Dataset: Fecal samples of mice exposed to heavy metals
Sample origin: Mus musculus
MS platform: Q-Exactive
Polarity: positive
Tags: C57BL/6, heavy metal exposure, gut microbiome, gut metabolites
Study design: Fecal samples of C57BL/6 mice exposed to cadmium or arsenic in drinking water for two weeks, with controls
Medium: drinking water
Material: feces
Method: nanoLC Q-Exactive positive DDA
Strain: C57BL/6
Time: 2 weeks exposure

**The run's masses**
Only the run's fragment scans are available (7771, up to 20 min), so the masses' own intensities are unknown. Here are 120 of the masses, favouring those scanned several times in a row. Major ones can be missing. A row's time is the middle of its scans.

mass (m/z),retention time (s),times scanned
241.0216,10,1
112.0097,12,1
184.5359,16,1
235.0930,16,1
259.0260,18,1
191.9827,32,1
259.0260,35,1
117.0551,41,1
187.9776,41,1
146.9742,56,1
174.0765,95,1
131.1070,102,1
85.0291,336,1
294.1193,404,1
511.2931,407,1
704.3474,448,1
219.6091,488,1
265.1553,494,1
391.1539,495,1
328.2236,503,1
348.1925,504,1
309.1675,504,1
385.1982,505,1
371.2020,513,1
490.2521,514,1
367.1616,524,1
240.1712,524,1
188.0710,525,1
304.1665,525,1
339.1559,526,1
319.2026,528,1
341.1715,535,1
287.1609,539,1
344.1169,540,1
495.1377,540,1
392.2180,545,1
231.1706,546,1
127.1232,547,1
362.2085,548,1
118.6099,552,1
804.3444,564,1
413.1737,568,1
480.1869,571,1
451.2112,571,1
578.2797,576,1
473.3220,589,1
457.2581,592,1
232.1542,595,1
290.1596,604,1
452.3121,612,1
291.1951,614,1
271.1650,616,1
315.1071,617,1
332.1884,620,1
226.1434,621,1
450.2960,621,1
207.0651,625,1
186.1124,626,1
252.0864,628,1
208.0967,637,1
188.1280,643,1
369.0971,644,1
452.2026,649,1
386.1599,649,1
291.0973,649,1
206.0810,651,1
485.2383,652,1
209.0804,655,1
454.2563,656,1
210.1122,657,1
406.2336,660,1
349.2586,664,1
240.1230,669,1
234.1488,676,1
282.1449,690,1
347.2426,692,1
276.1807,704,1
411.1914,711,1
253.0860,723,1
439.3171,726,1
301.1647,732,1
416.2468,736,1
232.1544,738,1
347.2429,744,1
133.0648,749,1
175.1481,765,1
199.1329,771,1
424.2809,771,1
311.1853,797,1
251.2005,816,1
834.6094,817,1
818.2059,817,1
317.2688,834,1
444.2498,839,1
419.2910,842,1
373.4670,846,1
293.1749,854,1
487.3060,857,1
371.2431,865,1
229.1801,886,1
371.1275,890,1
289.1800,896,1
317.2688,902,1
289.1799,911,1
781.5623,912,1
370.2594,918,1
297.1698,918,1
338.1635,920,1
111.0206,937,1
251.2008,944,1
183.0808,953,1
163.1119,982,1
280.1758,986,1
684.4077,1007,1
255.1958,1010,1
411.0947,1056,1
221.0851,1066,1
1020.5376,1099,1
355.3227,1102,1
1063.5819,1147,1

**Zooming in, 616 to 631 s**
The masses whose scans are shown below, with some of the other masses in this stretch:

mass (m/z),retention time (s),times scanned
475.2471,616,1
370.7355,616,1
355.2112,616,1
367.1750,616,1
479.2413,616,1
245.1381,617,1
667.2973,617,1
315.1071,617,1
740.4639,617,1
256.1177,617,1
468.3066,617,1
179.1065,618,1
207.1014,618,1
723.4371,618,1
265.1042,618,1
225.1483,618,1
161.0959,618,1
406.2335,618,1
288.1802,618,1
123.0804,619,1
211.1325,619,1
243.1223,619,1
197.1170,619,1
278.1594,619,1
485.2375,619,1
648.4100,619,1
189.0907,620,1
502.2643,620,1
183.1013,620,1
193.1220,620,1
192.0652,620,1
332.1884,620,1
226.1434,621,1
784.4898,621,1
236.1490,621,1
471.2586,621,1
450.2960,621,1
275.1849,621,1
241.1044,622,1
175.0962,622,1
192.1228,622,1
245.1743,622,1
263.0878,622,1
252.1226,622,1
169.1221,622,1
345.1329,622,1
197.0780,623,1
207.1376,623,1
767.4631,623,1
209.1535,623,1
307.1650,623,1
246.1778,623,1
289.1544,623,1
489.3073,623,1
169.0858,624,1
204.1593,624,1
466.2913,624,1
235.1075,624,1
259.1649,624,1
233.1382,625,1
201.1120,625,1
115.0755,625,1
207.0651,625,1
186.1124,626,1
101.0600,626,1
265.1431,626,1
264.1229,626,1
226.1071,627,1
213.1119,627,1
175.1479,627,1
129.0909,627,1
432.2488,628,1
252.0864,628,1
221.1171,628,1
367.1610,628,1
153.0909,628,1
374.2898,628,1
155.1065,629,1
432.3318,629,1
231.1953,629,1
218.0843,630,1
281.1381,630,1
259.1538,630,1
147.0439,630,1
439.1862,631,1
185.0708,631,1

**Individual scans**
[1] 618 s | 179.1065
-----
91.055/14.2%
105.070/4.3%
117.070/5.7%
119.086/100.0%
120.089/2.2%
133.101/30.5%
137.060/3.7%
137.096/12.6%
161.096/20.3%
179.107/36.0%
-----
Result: Level 3: related to the [M+H-H2O]+ ion of 3-hydroxy-4,6-nonadienoic acid, CCC=CC=CC(O)CC(=O)O, with +C2H2 (+26.0157 Da). That gives C11H15O2+. Suggests C2H2 more (two carbons and a double bond). The formula is firmer than the structure.
Peak formulas, by exact mass: 179.107 C11H15O2+ precursor; 161.096 C11H13O+ (H2O lost); 137.096 C9H13O+ (C2H2O lost); 137.060 C8H9O2+ (C3H6 lost); 133.101 C10H13+ (CH2O2 lost); 119.086 C9H11+ (C2H4O2 lost); 117.070 C9H9+ (C2H6O2 lost); 105.070 C8H9+ (C3H6O2 lost); 91.055 C7H7+ (C4H8O2 lost)

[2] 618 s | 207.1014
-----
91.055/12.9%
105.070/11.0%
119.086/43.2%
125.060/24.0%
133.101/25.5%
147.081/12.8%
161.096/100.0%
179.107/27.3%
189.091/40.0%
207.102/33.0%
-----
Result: Composition C12H15O3+; not identified further.
Peak formulas, by exact mass: 207.102 C12H15O3+ precursor; 189.091 C12H13O2+ (H2O lost); 179.107 C11H15O2+ (CO lost); 161.096 C11H13O+ (CH2O2 lost); 147.081 C10H11O+ (C2H4O2 lost); 133.101 C10H13+ (C2H2O3 lost); 125.060 C7H9O2+ (C5H6O lost); 119.086 C9H11+ (C3H4O3 lost); 105.070 C8H9+; 91.055 C7H7+

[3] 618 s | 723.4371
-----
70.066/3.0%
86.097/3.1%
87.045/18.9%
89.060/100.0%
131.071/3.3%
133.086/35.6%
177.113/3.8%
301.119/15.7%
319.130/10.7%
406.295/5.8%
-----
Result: [M+H]+ of C32H66O17, probably HO-PEG16-OH, OCCOCCOCCOCCOCCOCCOCCOCCOCCOCCOCCOCCOCCOCCOCCOCCO. Likely class: Organooxygen compounds.
Chance of each structure for C32H66O17 [M+H]+: 0.73 HO-PEG16-OH, OCCOCCOCCOCCOCCOCCOCCOCCOCCOCCOCCOCCOCCOCCOCCOCCO; 0.27 none of these
Peak formulas, by exact mass: 133.086 C6H13O3+ (*CCOCCOCCO); 89.060 C4H9O2+ (*CCOCCO); 87.045 C4H7O2+

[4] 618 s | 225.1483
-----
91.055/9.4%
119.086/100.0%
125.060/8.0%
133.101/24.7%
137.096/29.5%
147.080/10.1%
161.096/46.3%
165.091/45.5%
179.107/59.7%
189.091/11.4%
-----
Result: Composition C13H21O3+; not identified further.
Peak formulas, by exact mass: 179.107 C11H15O2+ (C2H6O lost); 165.091 C10H13O2+ (C3H8O lost); 161.096 C11H13O+; 147.080 C10H11O+; 137.096 C9H13O+ (C4H8O2 lost); 133.101 C10H13+ (C3H8O3 lost); 125.060 C7H9O2+; 119.086 C9H11+; 91.055 C7H7+

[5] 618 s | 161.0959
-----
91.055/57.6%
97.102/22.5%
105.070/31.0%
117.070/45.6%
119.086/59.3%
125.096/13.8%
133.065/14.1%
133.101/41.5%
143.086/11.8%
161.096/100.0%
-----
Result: Composition C11H13O+; not identified further.
Peak formulas, by exact mass: 161.096 C11H13O+ precursor; 143.086 C11H11+ (H2O lost); 133.101 C10H13+ (CO lost); 133.065 C9H9O+ (C2H4 lost); 119.086 C9H11+ (C2H2O lost); 117.070 C9H9+ (C2H4O lost); 105.070 C8H9+ (C3H4O lost); 91.055 C7H7+ (C4H6O lost)

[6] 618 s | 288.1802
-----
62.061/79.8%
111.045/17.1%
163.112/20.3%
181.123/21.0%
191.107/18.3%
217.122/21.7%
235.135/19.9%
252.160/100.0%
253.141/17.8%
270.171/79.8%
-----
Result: Ion C14H26NO5+, likely [M+H]+ of C14H25NO5; structure open.
Chance of each structure for C14H25NO5 [M+H]+: 0.15 O=C(O)CCCCCCCC(=O)CCC(=O)NCCO; 0.85 none of these
Peak formulas, by exact mass: 270.171 C14H24NO4+ (H2O lost); 252.160 C14H22NO3+ (2 H2O lost); 235.135 C14H19O3+ (2 H2O + NH3 lost); 217.122 C14H17O2+; 191.107 C12H15O2+; 181.123 C11H17O2+; 163.112 C11H15O+; 111.045 C6H7O2+; 62.061 C2H8NO+

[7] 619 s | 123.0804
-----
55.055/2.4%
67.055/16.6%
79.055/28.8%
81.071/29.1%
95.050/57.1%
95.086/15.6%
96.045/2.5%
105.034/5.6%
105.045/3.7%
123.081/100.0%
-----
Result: Composition C8H11O+; not identified further.
Peak formulas, by exact mass: 123.081 C8H11O+ precursor; 95.086 C7H11+ (CO lost); 95.050 C6H7O+ (C2H4 lost); 81.071 C6H9+ (C2H2O lost); 79.055 C6H7+ (C2H4O lost); 67.055 C5H7+ (C3H4O lost); 55.055 C4H7+ (C4H4O lost)

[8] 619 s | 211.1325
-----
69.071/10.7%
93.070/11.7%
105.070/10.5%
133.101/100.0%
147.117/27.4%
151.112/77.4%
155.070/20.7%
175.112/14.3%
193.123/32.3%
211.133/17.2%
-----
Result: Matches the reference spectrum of Jasmonic acid. Formula C12H18O3, ion [M+H]+, structure CCC=CCC1C(=O)CCC1CC(=O)O. Isomers are not excluded. Class: Fatty Acyls.
Peak formulas, by exact mass: 211.133 C12H19O3+ precursor; 193.123 C12H17O2+ (H2O lost); 175.112 C12H15O+ (2 H2O lost); 155.070 C8H11O3+ (*CC1C(=O)CCC1CC(=O)O); 151.112 C10H15O+ (*C1CCC(=O)C1CC=CCC); 147.117 C11H15+ (CH2O2 + H2O lost); 133.101 C10H13+ (C2H6O3 lost); 105.070 C8H9+; 93.070 C7H9+; 69.071 C5H9+ (*CC=CCC)

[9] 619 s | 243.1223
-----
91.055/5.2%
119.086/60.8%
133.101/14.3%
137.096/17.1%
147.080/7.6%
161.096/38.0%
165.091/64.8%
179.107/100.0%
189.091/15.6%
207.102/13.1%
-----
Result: Composition C12H19O5+; not identified further.
Peak formulas, by exact mass: 207.102 C12H15O3+ (2 H2O lost); 189.091 C12H13O2+ (3 H2O lost); 179.107 C11H15O2+ (CH2O2 + H2O lost); 165.091 C10H13O2+ (C2H6O3 lost); 161.096 C11H13O+; 147.080 C10H11O+; 137.096 C9H13O+; 133.101 C10H13+; 119.086 C9H11+; 91.055 C7H7+

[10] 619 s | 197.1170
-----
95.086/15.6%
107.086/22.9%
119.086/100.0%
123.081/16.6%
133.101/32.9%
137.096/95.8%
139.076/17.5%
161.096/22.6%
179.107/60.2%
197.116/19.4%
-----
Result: Composition C11H17O3+; not identified further.
Peak formulas, by exact mass: 197.116 C11H17O3+ precursor; 179.107 C11H15O2+ (H2O lost); 161.096 C11H13O+ (2 H2O lost); 139.076 C8H11O2+ (C3H6O lost); 137.096 C9H13O+ (C2H4O2 lost); 133.101 C10H13+ (CH2O2 + H2O lost); 123.081 C8H11O+ (C3H6O2 lost); 119.086 C9H11+ (C2H6O3 lost); 107.086 C8H11+ (C3H6O3 lost); 95.086 C7H11+

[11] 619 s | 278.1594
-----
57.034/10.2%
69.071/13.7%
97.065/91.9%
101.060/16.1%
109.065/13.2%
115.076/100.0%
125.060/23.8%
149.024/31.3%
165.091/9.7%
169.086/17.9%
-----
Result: Ion C12H24NO6+, likely [M+NH4]+ of C12H20O6; structure open.
Peak formulas, by exact mass: 169.086 C9H13O3+; 165.091 C10H13O2+; 149.024 C8H5O3+; 125.060 C7H9O2+; 115.076 C6H11O2+; 109.065 C7H9O+; 101.060 C5H9O2+; 97.065 C6H9O+; 69.071 C5H9+; 57.034 C3H5O+

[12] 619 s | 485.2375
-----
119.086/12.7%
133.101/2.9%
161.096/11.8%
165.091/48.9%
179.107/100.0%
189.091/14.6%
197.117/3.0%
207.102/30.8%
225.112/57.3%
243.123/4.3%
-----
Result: Composition C24H37O10+; not identified further.
Peak formulas, by exact mass: 243.123 C12H19O5+; 225.112 C12H17O4+; 207.102 C12H15O3+; 189.091 C12H13O2+; 179.107 C11H15O2+; 165.091 C10H13O2+; 161.096 C11H13O+; 119.086 C9H11+

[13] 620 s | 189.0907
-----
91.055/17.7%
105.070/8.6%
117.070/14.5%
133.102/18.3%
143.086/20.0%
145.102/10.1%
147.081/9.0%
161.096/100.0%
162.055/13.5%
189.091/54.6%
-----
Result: Composition C12H13O2+; not identified further.
Peak formulas, by exact mass: 189.091 C12H13O2+ precursor; 161.096 C11H13O+ (CO lost); 147.081 C10H11O+ (C2H2O lost); 145.102 C11H13+ (CO2 lost); 143.086 C11H11+ (CH2O2 lost); 133.102 C10H13+ (C2O2 lost); 117.070 C9H9+ (C3H4O2 lost); 105.070 C8H9+ (C4H4O2 lost); 91.055 C7H7+ (C5H6O2 lost)

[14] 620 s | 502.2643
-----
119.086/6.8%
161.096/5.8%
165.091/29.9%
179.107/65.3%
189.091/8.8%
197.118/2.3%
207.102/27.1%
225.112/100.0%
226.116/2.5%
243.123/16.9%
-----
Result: Ion C24H40NO10+, likely [2M+NH4]+ of C12H18O5; structure open. Another ion of the same compound would help confirm this.
Peak formulas, by exact mass: 243.123 C12H19O5+; 225.112 C12H17O4+; 207.102 C12H15O3+; 189.091 C12H13O2+; 179.107 C11H15O2+; 165.091 C10H13O2+; 161.096 C11H13O+; 119.086 C9H11+

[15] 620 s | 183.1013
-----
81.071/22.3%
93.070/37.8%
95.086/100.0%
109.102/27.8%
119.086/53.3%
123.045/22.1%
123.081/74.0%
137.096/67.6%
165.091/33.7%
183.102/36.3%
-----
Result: Composition C10H15O3+; not identified further.
Peak formulas, by exact mass: 183.102 C10H15O3+ precursor; 165.091 C10H13O2+ (H2O lost); 137.096 C9H13O+ (CH2O2 lost); 123.081 C8H11O+ (C2H4O2 lost); 123.045 C7H7O2+ (C3H8O lost); 119.086 C9H11+ (CH2O2 + H2O lost); 109.102 C8H13+ (C2H2O3 lost); 95.086 C7H11+ (C3H4O3 lost); 93.070 C7H9+ (C3H6O3 lost); 81.071 C6H9+

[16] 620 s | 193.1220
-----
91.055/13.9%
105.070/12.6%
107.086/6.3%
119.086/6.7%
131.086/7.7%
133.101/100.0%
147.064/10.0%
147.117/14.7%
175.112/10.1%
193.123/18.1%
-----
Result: Composition C12H17O2+; not identified further.
Peak formulas, by exact mass: 193.123 C12H17O2+ precursor; 175.112 C12H15O+ (H2O lost); 147.117 C11H15+ (CH2O2 lost); 133.101 C10H13+ (C2H4O2 lost); 131.086 C10H11+ (C2H6O2 lost); 119.086 C9H11+ (C3H6O2 lost); 107.086 C8H11+ (C4H6O2 lost); 105.070 C8H9+ (C4H8O2 lost); 91.055 C7H7+

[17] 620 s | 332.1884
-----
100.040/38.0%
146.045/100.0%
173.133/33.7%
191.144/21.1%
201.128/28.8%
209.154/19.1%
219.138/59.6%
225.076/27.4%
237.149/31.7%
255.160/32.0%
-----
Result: Composition C16H30NO4S+; not identified further.
Peak formulas, by exact mass: 255.160 C14H23O4+ (C2H7NS lost); 237.149 C14H21O3+; 219.138 C14H19O2+; 209.154 C13H21O2+; 201.128 C14H17O+; 191.144 C13H19O+; 173.133 C13H17+

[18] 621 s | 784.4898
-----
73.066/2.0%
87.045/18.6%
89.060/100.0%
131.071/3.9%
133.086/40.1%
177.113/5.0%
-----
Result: [M+NH4]+ of C34H70O18, probably HO-PEG17-OH, OCCOCCOCCOCCOCCOCCOCCOCCOCCOCCOCCOCCOCCOCCOCCOCCOCCO. Likely class: Organooxygen compounds.
Chance of each structure for C34H70O18 [M+NH4]+: 0.87 HO-PEG17-OH, OCCOCCOCCOCCOCCOCCOCCOCCOCCOCCOCCOCCOCCOCCOCCOCCOCCO; 0.13 none of these
Peak formulas, by exact mass: 177.113 C8H17O4+ (*CCOCCOCCOCCO); 133.086 C6H13O3+ (*CCOCCOCCO); 89.060 C4H9O2+ (*CCOCCO); 87.045 C4H7O2+

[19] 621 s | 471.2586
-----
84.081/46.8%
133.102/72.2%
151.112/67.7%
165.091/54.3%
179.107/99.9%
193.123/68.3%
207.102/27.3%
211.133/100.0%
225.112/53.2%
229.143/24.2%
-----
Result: Fragments with one fitting formula: 133.102 C10H13+, 84.081 C5H10N+. Possible markers: 84.081 (lysine or pipecolate immonium).

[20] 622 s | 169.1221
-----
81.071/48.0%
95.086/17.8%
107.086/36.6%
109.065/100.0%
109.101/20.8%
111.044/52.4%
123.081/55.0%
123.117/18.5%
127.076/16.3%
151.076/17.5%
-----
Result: Composition C10H17O2+; not identified further.
Peak formulas, by exact mass: 127.076 C7H11O2+ (C3H6 lost); 123.117 C9H15+ (CH2O2 lost); 123.081 C8H11O+ (C2H6O lost); 111.044 C6H7O2+ (C4H10 lost); 109.101 C8H13+ (C2H4O2 lost); 109.065 C7H9O+ (C3H8O lost); 107.086 C8H11+ (C2H6O2 lost); 95.086 C7H11+ (C3H6O2 lost); 81.071 C6H9+ (C4H8O2 lost)

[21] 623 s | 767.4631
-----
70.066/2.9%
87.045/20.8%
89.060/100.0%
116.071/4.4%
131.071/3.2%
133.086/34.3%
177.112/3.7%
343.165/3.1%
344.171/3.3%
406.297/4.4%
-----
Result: Appears at about the same time as scan 18, and the two masses fit one molecule, C34H70O18, as [M+NH4]+ there and [M+H]+ here. [M+H]+ of C34H70O18, probably HO-PEG17-OH, OCCOCCOCCOCCOCCOCCOCCOCCOCCOCCOCCOCCOCCOCCOCCOCCOCCO. Likely class: Organooxygen compounds.
Chance of each structure for C34H70O18 [M+H]+: 0.79 HO-PEG17-OH, OCCOCCOCCOCCOCCOCCOCCOCCOCCOCCOCCOCCOCCOCCOCCOCCOCCO; 0.21 none of these
Peak formulas, by exact mass: 133.086 C6H13O3+ (*CCOCCOCCO); 89.060 C4H9O2+ (*CCOCCO); 87.045 C4H7O2+

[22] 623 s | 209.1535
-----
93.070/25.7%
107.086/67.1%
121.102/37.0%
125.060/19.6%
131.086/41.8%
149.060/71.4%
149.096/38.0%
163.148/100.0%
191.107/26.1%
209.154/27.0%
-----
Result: Composition C13H21O2+; not identified further.
Peak formulas, by exact mass: 209.154 C13H21O2+ precursor; 163.148 C12H19+ (CH2O2 lost); 149.096 C10H13O+ (C3H8O lost); 131.086 C10H11+; 125.060 C7H9O2+ (C6H12 lost); 121.102 C9H13+ (C4H8O2 lost); 107.086 C8H11+; 93.070 C7H9+

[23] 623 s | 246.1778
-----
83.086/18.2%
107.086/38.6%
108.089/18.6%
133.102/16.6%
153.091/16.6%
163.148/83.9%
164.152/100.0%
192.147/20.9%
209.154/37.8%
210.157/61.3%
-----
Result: Ion C13H25O4+, likely [M+H]+ of C13H24O4; structure open. What was isolated is the M+1 isotope of that ion.

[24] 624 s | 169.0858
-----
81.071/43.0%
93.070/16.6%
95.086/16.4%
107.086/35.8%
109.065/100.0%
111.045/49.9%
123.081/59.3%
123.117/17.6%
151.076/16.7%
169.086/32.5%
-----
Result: Composition C9H13O3+; not identified further.
Peak formulas, by exact mass: 169.086 C9H13O3+ precursor; 151.076 C9H11O2+ (H2O lost); 123.081 C8H11O+ (CH2O2 lost); 111.045 C6H7O2+ (C3H6O lost); 109.065 C7H9O+ (C2H4O2 lost); 107.086 C8H11+ (CH2O3 lost); 95.086 C7H11+ (C2H2O3 lost); 93.070 C7H9+ (C2H4O3 lost); 81.071 C6H9+ (C3H4O3 lost)

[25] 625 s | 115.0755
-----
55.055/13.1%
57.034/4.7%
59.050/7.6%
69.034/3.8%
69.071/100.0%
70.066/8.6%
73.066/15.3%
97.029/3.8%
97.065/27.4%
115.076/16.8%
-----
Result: Composition C6H11O2+; not identified further. Likely class: Lactones.
Peak formulas, by exact mass: 115.076 C6H11O2+ precursor; 97.065 C6H9O+ (H2O lost); 73.066 C4H9O+ (C2H2O lost); 69.071 C5H9+ (CH2O2 lost); 59.050 C3H7O+ (C3H4O lost); 57.034 C3H5O+ (C3H6O lost); 55.055 C4H7+ (C2H4O2 lost)

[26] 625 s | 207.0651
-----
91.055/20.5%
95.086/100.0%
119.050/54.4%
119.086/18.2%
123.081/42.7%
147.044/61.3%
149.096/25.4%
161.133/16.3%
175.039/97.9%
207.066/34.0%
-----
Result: Composition C11H11O4+; not identified further. Likely class: Cinnamic acids and derivatives.
Peak formulas, by exact mass: 207.066 C11H11O4+ precursor; 175.039 C10H7O3+ (CH4O lost); 147.044 C9H7O2+ (C2H4O2 lost); 123.081 C8H11O+ (C3O3 lost); 119.086 C9H11+ (C2O4 lost); 119.050 C8H7O+ (C3H4O3 lost); 91.055 C7H7+

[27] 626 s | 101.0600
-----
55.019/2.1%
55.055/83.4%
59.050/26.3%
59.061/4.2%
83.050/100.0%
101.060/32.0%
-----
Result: Ion C5H9O2+, likely [M+H]+ of C5H8O2; structure open. Likely class: Lactones.
Chance of each structure for C5H8O2 [M+H]+: 0.47 5-valerolactone, O=C1CCCCO1; 0.09 pent-2-enoic acid, CCC=CC(=O)O; 0.05 4-ethyloxetan-2-one, CCC1CC(=O)O1; 0.39 none of these
Peak formulas, by exact mass: 101.060 C5H9O2+ precursor; 83.050 C5H7O+ (H2O lost); 59.050 C3H7O+ (C2H2O lost); 55.055 C4H7+ (CH2O2 lost)

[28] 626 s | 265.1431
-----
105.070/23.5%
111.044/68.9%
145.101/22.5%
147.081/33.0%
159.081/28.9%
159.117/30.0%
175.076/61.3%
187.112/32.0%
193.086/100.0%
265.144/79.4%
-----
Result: Composition C15H21O4+; not identified further.
Peak formulas, by exact mass: 265.144 C15H21O4+ precursor; 193.086 C11H13O3+ (C4H8O lost); 187.112 C13H15O+ (C2H6O3 lost); 175.076 C11H11O2+ (C4H10O2 lost); 159.117 C12H15+; 159.081 C11H11O+; 147.081 C10H11O+; 145.101 C11H13+; 111.044 C6H7O2+; 105.070 C8H9+

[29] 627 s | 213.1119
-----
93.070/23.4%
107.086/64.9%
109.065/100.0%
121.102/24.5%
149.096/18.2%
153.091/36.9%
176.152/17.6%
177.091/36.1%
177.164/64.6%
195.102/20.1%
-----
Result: Ion C11H17O4+, likely [M+H]+ of C11H16O4; structure open.
Peak formulas, by exact mass: 195.102 C11H15O3+ (H2O lost); 177.091 C11H13O2+ (2 H2O lost); 153.091 C9H13O2+ (C2H4O2 lost); 149.096 C10H13O+ (CH2O2 + H2O lost); 121.102 C9H13+ (C2H4O4 lost); 109.065 C7H9O+; 107.086 C8H11+; 93.070 C7H9+

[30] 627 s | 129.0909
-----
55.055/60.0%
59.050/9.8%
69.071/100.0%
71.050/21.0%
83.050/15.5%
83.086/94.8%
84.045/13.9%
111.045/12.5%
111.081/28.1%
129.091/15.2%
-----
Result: Ion C7H13O2+, likely [M+H]+ of C7H12O2; structure open.
Peak formulas, by exact mass: 129.091 C7H13O2+ precursor; 111.081 C7H11O+ (H2O lost); 83.086 C6H11+ (CH2O2 lost); 83.050 C5H7O+ (C2H6O lost); 71.050 C4H7O+ (C3H6O lost); 69.071 C5H9+ (C2H4O2 lost); 59.050 C3H7O+ (C4H6O lost); 55.055 C4H7+ (C3H6O2 lost)

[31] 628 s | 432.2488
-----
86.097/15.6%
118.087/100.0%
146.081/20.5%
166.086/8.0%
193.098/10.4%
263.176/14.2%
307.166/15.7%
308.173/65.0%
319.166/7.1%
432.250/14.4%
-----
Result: Tentative composition C23H34N3O5+. Another ion of the same compound would help confirm this.
Peak formulas, by exact mass: 432.250 C23H34N3O5+ precursor; 319.166 C17H23N2O4+; 308.173 C16H24N2O4+•; 307.166 C16H23N2O4+; 263.176 C15H23N2O2+; 193.098 C10H13N2O2+; 166.086 C9H12NO2+; 146.081 C6H12NO3+; 118.087 C5H12NO2+; 86.097 C5H12N+

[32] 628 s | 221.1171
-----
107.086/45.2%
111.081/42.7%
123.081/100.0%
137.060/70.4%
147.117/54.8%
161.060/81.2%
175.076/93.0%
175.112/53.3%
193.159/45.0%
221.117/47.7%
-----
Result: Precursor loses CH2O2 to 175.112, C2H6O to 175.076, C2H2O3 to 147.117. Fragments with one fitting formula: 147.117 C11H15+, 107.086 C8H11+.

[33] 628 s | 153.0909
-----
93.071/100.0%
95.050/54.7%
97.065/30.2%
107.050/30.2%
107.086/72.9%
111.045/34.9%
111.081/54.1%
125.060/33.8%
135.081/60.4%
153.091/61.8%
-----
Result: Composition C9H13O2+; not identified further.
Peak formulas, by exact mass: 153.091 C9H13O2+ precursor; 135.081 C9H11O+ (H2O lost); 125.060 C7H9O2+ (C2H4 lost); 111.081 C7H11O+ (C2H2O lost); 111.045 C6H7O2+ (C3H6 lost); 107.086 C8H11+ (CH2O2 lost); 107.050 C7H7O+ (C2H6O lost); 97.065 C6H9O+ (C3H4O lost); 95.050 C6H7O+ (C3H6O lost); 93.071 C7H9+ (C2H4O2 lost)

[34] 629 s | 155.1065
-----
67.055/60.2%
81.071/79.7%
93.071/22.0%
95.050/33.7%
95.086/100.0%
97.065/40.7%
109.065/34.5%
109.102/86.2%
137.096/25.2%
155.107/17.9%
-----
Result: Composition C9H15O2+; not identified further.
Peak formulas, by exact mass: 155.107 C9H15O2+ precursor; 137.096 C9H13O+ (H2O lost); 109.102 C8H13+ (CH2O2 lost); 109.065 C7H9O+ (C2H6O lost); 97.065 C6H9O+ (C3H6O lost); 95.086 C7H11+ (C2H4O2 lost); 95.050 C6H7O+ (C3H8O lost); 93.071 C7H9+ (C2H6O2 lost); 81.071 C6H9+ (C3H6O2 lost); 67.055 C5H7+ (C4H8O2 lost)

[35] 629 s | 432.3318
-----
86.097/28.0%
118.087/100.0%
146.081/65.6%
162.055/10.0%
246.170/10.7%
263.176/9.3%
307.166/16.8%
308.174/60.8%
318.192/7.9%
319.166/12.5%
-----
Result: Fragments with one fitting formula: 146.081 C6H12NO3+, 118.087 C5H12NO2+, 86.097 C5H12N+. Possible markers: 86.097 (leucine or isoleucine immonium).

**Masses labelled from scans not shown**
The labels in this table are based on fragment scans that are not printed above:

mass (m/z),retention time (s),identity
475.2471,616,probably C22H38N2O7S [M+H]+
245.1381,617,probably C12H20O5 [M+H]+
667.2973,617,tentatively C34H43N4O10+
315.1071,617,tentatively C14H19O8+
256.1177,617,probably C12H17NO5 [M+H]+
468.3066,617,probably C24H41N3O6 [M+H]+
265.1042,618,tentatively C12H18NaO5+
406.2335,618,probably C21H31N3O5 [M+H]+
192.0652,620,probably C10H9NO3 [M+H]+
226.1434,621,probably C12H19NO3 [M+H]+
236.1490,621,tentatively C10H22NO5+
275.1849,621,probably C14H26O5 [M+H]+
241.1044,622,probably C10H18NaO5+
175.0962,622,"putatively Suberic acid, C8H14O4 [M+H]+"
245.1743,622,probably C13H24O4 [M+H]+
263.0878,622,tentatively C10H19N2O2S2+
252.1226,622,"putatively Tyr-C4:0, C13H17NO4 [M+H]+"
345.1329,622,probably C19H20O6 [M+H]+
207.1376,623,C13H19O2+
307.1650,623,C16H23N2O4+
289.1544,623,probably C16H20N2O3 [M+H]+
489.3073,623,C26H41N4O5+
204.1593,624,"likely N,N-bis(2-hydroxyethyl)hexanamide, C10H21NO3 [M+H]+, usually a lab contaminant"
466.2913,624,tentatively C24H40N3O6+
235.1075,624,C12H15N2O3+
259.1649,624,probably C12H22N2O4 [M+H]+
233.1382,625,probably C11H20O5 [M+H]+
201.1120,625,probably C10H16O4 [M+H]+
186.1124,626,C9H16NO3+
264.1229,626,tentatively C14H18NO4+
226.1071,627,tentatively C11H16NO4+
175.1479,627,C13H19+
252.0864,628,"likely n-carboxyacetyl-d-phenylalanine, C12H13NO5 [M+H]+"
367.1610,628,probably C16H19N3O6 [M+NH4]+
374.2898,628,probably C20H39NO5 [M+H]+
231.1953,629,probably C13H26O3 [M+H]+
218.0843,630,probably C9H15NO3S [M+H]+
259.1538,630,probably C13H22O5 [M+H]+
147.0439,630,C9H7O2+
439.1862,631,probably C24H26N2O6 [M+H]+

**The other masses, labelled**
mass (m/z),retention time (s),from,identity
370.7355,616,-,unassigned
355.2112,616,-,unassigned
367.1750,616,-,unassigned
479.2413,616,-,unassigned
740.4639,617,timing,"probably [M+NH4]+ of the molecule that gives 723.4371 (likely HO-PEG16-OH), usually a lab contaminant"
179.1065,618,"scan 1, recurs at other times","C11H15O2+ (perhaps background, or a peak's tail)"
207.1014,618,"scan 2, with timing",probably [M+H-2H2O]+ of the molecule that gives 502.2643 (C12H18O5)
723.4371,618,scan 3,"likely HO-PEG16-OH, C32H66O17 [M+H]+, usually a lab contaminant"
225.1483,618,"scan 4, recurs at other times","C13H21O3+ (perhaps background, or a peak's tail)"
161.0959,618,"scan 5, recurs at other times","C11H13O+ (perhaps background, or a peak's tail)"
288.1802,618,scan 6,probably C14H25NO5 [M+H]+
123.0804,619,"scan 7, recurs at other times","C8H11O+ (perhaps background, or a peak's tail)"
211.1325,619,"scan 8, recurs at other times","putatively Jasmonic acid, C12H18O3 [M+H]+ (perhaps background, or a peak's tail)"
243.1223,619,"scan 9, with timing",probably [M+H]+ of the molecule that gives 502.2643 (C12H18O5)
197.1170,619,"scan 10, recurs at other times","C11H17O3+ (perhaps background, or a peak's tail)"
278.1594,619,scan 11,probably C12H20O6 [M+NH4]+
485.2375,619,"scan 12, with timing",probably [2M+H]+ of the molecule that gives 502.2643 (C12H18O5)
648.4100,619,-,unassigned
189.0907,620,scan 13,C12H13O2+
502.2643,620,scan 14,probably C12H18O5 [2M+NH4]+
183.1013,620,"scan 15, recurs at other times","C10H15O3+ (perhaps background, or a peak's tail)"
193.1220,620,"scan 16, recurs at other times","C12H17O2+ (perhaps background, or a peak's tail)"
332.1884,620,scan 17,C16H30NO4S+
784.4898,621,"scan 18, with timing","probably [M+NH4]+ of the molecule that gives 767.4631 (likely HO-PEG17-OH), usually a lab contaminant"
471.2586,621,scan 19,unassigned
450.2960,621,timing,probably [M+H-H2O]+ of the molecule that gives 468.3066 (C24H41N3O6)
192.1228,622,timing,probably [M+NH4]+ of the molecule that gives 175.0962 (putatively Suberic acid)
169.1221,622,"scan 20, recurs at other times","C10H17O2+ (perhaps background, or a peak's tail)"
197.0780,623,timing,probably [M+Na]+ of the molecule that gives 175.0962 (putatively Suberic acid)
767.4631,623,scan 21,"likely HO-PEG17-OH, C34H70O18 [M+H]+, usually a lab contaminant"
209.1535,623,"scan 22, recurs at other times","C13H21O2+ (perhaps background, or a peak's tail)"
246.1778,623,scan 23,perhaps an isotope peak of C13H25O4+
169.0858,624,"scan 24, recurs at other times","C9H13O3+ (perhaps background, or a peak's tail)"
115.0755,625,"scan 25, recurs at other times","C6H11O2+ (perhaps background, or a peak's tail)"
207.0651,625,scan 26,C11H11O4+
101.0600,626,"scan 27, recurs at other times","probably C5H8O2 [M+H]+ (perhaps background, or a peak's tail)"
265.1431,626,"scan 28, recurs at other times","C15H21O4+ (perhaps background, or a peak's tail)"
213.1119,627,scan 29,probably C11H16O4 [M+H]+
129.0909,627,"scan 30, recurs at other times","probably C7H12O2 [M+H]+ (perhaps background, or a peak's tail)"
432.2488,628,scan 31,tentatively C23H34N3O5+
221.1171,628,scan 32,unassigned
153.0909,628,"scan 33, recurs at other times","C9H13O2+ (perhaps background, or a peak's tail)"
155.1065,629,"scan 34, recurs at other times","C9H15O2+ (perhaps background, or a peak's tail)"
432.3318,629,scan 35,unassigned
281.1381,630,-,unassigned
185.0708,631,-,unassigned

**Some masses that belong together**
- At 617 s, 2 masses probably come from one molecule, C24H41N3O6: 468.3066 [M+H]+ and 450.2960 [M+H-H2O]+.
- At 618 s, 2 masses probably come from one molecule, likely HO-PEG16-OH (C32H66O17), usually a lab contaminant: 723.4371 [M+H]+ and 740.4639 [M+NH4]+.
- At 620 s, 4 masses probably come from one molecule, C12H18O5: 502.2643 [2M+NH4]+, 243.1223 [M+H]+, 207.1014 [M+H-2H2O]+ and 485.2375 [2M+H]+.
- At 622 s, 3 masses probably come from one molecule, putatively Suberic acid (C8H14O4): 175.0962 [M+H]+, 197.0780 [M+Na]+ and 192.1228 [M+NH4]+.
- At 623 s, 2 masses probably come from one molecule, likely HO-PEG17-OH (C34H70O18), usually a lab contaminant: 767.4631 [M+H]+ and 784.4898 [M+NH4]+.